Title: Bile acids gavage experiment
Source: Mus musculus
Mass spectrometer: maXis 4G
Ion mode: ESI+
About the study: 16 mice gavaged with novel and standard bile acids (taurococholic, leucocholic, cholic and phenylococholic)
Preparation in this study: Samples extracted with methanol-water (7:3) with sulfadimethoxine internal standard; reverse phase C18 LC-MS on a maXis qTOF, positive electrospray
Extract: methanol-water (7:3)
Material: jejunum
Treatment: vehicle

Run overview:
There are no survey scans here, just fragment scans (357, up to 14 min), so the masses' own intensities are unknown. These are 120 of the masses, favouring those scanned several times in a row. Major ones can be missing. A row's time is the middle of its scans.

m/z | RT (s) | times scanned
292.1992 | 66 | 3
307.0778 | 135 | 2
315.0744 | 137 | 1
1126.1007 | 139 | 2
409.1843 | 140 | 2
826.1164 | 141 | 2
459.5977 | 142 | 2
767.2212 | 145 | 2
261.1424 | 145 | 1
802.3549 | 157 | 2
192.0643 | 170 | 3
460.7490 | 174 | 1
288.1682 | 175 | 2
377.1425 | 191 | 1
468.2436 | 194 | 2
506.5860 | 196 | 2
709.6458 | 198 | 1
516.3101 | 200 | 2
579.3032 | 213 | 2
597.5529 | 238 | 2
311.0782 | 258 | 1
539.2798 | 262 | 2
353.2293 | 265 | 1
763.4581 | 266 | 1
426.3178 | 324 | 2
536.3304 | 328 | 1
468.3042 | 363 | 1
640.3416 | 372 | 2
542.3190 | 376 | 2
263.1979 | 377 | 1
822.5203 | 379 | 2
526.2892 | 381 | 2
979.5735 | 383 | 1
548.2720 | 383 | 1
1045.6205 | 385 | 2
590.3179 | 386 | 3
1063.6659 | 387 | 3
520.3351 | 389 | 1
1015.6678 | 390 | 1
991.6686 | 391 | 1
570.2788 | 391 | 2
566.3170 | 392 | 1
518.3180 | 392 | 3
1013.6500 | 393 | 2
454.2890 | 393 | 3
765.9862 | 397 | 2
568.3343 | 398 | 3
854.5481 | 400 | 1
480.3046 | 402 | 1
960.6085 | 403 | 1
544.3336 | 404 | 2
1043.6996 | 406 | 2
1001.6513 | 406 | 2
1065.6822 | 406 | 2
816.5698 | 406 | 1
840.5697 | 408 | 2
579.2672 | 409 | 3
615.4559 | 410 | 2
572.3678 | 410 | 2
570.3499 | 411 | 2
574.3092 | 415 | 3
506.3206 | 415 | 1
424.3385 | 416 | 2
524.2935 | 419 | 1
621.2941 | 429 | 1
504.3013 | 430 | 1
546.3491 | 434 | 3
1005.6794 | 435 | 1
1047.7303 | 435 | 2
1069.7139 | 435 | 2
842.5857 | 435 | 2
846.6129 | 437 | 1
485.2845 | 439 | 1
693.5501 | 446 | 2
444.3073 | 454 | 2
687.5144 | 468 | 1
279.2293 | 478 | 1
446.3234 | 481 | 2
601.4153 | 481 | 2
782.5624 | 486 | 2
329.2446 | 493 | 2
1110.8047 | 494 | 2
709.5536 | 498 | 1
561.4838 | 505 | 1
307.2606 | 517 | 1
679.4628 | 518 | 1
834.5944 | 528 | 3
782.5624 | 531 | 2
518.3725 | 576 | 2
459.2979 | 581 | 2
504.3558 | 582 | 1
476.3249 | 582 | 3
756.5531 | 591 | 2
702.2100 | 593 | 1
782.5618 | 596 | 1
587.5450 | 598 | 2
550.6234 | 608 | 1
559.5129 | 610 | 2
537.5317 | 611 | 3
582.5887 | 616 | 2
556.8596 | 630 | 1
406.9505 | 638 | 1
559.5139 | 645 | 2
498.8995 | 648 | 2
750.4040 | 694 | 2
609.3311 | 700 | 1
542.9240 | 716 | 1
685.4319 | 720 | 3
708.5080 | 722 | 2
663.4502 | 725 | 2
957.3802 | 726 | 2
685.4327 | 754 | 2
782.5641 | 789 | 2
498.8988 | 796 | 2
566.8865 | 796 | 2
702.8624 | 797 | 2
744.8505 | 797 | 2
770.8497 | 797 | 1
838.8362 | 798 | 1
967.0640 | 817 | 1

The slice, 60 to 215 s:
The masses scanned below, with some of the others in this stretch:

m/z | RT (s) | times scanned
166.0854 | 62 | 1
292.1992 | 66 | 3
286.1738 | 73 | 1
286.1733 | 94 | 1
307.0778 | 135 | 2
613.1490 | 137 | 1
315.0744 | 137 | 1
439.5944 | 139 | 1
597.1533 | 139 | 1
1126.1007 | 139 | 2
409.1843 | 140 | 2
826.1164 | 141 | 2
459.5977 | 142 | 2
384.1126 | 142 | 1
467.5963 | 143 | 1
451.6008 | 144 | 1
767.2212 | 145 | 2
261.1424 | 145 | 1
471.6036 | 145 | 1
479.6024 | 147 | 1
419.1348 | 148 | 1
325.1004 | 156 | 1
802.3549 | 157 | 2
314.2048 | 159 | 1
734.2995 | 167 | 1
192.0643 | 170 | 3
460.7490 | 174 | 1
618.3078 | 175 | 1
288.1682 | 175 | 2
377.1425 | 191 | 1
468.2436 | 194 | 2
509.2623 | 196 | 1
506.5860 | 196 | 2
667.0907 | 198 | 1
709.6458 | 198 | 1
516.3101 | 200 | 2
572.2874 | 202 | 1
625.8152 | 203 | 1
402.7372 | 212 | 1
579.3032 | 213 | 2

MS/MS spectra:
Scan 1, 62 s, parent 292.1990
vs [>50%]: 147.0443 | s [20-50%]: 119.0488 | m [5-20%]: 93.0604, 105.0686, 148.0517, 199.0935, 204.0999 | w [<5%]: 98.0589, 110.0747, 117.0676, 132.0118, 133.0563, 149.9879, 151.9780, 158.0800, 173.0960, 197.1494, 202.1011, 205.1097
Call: Candidate ion formulas, none certain: C16H26N3O2+, score 0.21. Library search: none.

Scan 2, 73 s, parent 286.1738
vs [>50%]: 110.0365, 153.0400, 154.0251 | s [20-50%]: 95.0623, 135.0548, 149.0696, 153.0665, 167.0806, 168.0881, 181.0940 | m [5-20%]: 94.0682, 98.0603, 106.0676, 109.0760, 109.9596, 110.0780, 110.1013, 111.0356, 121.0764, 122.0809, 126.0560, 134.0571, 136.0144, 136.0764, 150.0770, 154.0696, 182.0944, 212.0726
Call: By mass alone: 122.0809 C4H12NO3+. No confident formula. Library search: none.

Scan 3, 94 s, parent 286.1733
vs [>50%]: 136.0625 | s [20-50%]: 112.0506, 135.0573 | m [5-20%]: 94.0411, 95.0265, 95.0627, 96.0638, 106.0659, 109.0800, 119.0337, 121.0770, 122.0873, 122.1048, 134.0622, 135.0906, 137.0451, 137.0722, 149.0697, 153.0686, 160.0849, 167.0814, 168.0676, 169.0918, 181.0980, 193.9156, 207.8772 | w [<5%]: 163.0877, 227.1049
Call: No confident formula. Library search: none.

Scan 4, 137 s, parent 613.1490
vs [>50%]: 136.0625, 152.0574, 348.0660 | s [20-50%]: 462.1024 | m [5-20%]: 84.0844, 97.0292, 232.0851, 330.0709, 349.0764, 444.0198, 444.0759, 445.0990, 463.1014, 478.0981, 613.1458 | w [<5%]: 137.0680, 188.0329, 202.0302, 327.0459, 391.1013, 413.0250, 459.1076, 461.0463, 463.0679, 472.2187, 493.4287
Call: Likely formula C20H25N10O11P ([M+H]+, ion C20H26N10O11P+). Class: Purine nucleotides.
Assigned peaks:
  613.1458: C20H26N10O11P+ (precursor)
  444.0198: C13H11N5O11P+ (C7H15N5 lost)
  232.0851: C8H15N3O3P+
  152.0574: C5H6N5O+
  136.0625: C5H6N5+
  97.0292: C5H5O2+
Possible structures for C20H25N10O11P [M+H]+ (probability):
  Nc1nc2c(ncn2C2OC(CO)C(OP(=O)(O)OCC3OC(n4cnc5c(N)ncnc54)C(O)C3O)C2O)c(=O)[nH]1: 14%
  Nc1nc2c(ncn2C2OC(CO)C(O)C2OP(=O)(O)OCC2OC(n3cnc4c(N)ncnc43)C(O)C2O)c(=O)[nH]1: 10%
  Nc1nc2c(ncn2C2OC(COP(=O)(O)OC3C(CO)OC(n4cnc5c(N)ncnc54)C3O)C(O)C2O)c(=O)[nH]1: 8%
  something else: 68%

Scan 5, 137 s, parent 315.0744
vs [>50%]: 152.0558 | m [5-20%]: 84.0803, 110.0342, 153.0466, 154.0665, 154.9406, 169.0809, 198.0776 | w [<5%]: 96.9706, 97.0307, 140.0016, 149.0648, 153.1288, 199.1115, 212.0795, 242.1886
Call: By mass alone: 110.0342 C4H4N3O+, 84.0803 C5H10N+. No confident formula. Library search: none.

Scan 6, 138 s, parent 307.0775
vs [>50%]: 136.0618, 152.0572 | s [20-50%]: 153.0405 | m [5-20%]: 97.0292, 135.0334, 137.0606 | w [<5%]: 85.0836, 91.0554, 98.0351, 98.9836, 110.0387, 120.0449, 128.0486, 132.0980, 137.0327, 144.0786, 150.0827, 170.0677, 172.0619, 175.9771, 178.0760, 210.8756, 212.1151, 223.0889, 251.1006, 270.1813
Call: By mass alone: 137.0606 C8H9O2+, 97.0292 C5H5O2+. No confident formula. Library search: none.

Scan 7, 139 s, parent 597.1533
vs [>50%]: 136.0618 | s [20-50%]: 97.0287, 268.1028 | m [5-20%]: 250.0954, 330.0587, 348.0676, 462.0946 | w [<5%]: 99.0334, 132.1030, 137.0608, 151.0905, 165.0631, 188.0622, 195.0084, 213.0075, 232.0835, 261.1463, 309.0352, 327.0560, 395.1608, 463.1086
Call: Likely formula C20H25N10O10P ([M+H]+, ion C20H26N10O10P+).
Assigned peaks:
  137.0608: C8H9O2+
  136.0618: C5H6N5+
  97.0287: C5H5O2+
Possible structures for C20H25N10O10P [M+H]+ (probability):
  Nc1ncnc2c1ncn2C1OC(COP(=O)(O)OC2C(CO)OC(n3cnc4c(N)ncnc43)C2O)C(O)C1O: 48%
  Nc1ncnc2c1ncn2C1OC(COP(=O)(O)OC2C(O)C(CO)OC2n2cnc3c(N)ncnc32)C(O)C1O: 13%
  Nc1ncnc2c1ncn2C1OC(COO)CC1OP(=O)(O)OCC1OC(n2cnc3c(N)ncnc32)C(O)C1O: 3%
  something else: 36%

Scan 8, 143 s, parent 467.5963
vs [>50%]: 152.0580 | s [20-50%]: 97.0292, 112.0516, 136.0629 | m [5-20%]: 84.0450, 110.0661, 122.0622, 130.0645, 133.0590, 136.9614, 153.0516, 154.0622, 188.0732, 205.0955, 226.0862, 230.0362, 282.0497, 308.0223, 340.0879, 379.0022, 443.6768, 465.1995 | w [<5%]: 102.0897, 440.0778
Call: By mass alone: 130.0645 C9H8N+, 97.0292 C5H5O2+, 84.0450 C4H6NO+. No confident formula. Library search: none.

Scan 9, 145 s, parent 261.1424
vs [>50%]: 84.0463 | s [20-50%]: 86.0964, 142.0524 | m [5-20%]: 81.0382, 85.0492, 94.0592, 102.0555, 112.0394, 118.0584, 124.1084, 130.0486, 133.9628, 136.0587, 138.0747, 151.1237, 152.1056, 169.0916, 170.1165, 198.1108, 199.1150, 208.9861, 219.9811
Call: The ion is C11H21N2O5+. This scan alone may not settle the call. Some main peaks are unassigned, so the spectrum may be mixed.

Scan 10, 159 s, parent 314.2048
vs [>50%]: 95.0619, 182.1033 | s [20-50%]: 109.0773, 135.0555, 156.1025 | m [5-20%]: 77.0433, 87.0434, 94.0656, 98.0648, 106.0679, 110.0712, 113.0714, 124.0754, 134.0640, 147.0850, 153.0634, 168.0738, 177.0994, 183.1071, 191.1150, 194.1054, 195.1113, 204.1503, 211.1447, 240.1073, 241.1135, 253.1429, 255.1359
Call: By mass alone: 113.0714 C5H9N2O+, 110.0712 C5H8N3+, 94.0656 C6H8N+, 87.0434 C4H7O2+. No confident formula. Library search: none.

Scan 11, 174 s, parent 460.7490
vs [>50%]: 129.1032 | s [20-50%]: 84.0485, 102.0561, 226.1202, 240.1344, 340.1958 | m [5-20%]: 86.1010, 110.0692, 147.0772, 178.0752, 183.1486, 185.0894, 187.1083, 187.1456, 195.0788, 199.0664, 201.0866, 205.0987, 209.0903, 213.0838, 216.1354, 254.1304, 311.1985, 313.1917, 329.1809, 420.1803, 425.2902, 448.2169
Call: By mass alone: 129.1032 C6H13N2O+. No confident formula. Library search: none.

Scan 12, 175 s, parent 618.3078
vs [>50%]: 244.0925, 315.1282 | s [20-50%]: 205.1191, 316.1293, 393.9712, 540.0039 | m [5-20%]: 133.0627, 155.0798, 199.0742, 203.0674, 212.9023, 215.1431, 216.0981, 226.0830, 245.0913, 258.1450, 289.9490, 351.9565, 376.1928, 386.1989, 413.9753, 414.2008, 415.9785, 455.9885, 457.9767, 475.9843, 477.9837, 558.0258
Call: Likely formula C25H43N7O11 ([M+H]+, ion C25H44N7O11+).
Assigned peaks:
  315.1282: C11H23O10+
  258.1450: C11H20N3O4+
  244.0925: C9H14N3O5+
  216.0981: C8H14N3O4+
  215.1431: C15H19O+
  155.0798: C5H9N5O+•
  133.0627: C7H7N3+•
Possible structures for C25H43N7O11 [M+H]+ (probability):
  CC(NC(=O)C(CCC(N)=O)NC(=O)C(N)CC(=O)O)C(=O)NC(C(=O)NC(CO)C(=O)NC(C(=O)O)C(C)C)C(C)C (in silico): 12%
  something else: 88%

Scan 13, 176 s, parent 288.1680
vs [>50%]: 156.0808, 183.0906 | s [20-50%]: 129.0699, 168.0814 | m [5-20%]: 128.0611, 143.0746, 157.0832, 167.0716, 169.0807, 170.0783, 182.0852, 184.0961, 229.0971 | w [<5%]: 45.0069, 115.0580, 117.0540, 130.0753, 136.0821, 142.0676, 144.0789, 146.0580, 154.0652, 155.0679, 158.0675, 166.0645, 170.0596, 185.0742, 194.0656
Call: No confident formula. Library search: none.

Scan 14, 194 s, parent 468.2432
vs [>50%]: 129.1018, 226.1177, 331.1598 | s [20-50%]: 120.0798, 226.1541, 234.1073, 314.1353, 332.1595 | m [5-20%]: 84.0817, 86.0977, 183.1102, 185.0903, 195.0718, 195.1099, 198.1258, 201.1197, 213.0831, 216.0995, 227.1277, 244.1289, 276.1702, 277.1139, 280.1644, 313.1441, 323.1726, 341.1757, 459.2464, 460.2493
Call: By mass alone: 84.0817 C5H10N+. No confident formula. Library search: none.

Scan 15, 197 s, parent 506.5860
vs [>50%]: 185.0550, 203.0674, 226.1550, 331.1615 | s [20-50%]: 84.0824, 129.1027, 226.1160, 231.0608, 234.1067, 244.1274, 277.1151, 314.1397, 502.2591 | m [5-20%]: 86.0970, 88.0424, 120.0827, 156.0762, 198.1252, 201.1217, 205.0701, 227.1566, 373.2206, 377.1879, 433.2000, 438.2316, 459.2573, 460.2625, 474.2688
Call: By mass alone: 156.0762 C6H10N3O2+, 129.1027 C6H13N2O+, 86.0970 C5H12N+. No confident formula. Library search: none.

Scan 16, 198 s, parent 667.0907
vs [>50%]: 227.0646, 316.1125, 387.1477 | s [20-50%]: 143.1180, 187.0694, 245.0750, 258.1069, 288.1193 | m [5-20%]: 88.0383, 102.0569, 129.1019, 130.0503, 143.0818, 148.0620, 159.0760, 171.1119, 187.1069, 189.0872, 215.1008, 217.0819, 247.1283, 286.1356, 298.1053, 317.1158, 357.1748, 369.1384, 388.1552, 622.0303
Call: By mass alone: 159.0760 C6H11N2O3+, 143.0818 C6H11N2O2+, 130.0503 C5H8NO3+. No confident formula. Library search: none.

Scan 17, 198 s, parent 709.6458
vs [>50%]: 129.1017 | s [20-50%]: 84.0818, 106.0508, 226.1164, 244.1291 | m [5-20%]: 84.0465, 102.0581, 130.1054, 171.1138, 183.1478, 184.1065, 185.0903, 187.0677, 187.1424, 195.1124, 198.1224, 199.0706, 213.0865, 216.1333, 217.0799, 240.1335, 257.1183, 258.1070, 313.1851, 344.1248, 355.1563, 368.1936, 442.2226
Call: By mass alone: 106.0508 C3H8NO3+, 84.0818 C5H10N+. No confident formula. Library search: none.

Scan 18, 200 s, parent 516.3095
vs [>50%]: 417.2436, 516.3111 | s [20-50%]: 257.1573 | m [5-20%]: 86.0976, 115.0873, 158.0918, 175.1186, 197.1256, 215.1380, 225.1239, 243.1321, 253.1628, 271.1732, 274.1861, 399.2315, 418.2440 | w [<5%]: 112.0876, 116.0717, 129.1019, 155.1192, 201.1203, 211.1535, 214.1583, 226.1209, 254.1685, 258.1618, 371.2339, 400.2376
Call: By mass alone: 158.0918 C6H12N3O2+, 115.0873 C5H11N2O+. No confident formula. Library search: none.

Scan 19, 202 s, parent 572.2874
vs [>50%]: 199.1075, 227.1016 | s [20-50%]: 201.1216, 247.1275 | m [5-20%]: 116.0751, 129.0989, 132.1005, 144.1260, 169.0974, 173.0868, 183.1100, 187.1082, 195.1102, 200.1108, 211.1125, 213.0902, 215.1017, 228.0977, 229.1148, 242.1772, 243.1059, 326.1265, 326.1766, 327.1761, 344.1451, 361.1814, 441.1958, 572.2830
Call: Ion formula probably C25H42N5O10+. This scan alone may not settle the call.
Assigned peaks:
  344.1451: C14H22N3O7+
  327.1761: C12H27N2O8+
  229.1148: C5H17N4O6+
  228.0977: C9H14N3O4+
  227.1016: C8H13N5O3+•
  211.1125: C15H15O+
  199.1075: C9H15N2O3+
  187.1082: C8H15N2O3+
  183.1100: C4H15N4O4+
  169.0974: C8H13N2O2+

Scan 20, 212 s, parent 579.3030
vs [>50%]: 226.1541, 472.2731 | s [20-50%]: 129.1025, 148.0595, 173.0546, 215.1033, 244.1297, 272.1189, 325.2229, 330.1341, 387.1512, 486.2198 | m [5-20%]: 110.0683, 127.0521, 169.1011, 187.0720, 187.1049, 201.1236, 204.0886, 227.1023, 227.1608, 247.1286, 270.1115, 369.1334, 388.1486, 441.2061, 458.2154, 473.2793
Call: By mass alone: 169.1011 C13H13+, 129.1025 C6H13N2O+. No confident formula. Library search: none.

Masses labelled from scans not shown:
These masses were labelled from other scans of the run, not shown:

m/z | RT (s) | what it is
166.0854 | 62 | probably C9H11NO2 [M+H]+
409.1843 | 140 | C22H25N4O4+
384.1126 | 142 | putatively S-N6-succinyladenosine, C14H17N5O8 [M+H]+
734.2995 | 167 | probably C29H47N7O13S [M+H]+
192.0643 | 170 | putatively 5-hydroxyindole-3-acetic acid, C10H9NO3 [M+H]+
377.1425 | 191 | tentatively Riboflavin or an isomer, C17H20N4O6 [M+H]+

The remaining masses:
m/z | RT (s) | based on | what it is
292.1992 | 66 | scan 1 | unknown
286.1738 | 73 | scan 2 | unknown
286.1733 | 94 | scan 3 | unknown
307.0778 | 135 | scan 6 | unknown
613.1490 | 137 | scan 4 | probably C20H25N10O11P [M+H]+
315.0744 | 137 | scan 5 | unknown
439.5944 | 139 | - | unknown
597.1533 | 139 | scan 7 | probably C20H25N10O10P [M+H]+
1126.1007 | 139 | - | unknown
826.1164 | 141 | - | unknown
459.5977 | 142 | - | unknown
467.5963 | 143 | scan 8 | unknown
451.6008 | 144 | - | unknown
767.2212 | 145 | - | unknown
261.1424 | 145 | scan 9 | probably C11H21N2O5+ (the spectrum may be mixed)
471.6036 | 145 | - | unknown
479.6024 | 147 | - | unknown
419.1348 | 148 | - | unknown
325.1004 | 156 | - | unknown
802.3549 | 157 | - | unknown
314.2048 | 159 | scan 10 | unknown
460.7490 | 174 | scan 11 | unknown
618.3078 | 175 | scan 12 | probably C25H43N7O11 [M+H]+
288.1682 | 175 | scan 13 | unknown
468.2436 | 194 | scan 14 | unknown
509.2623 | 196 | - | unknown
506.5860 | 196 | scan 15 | unknown
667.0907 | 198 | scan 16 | unknown
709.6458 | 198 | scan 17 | unknown
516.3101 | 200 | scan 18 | unknown
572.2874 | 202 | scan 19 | tentatively C25H42N5O10+
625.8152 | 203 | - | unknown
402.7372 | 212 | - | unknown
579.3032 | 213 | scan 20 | unknown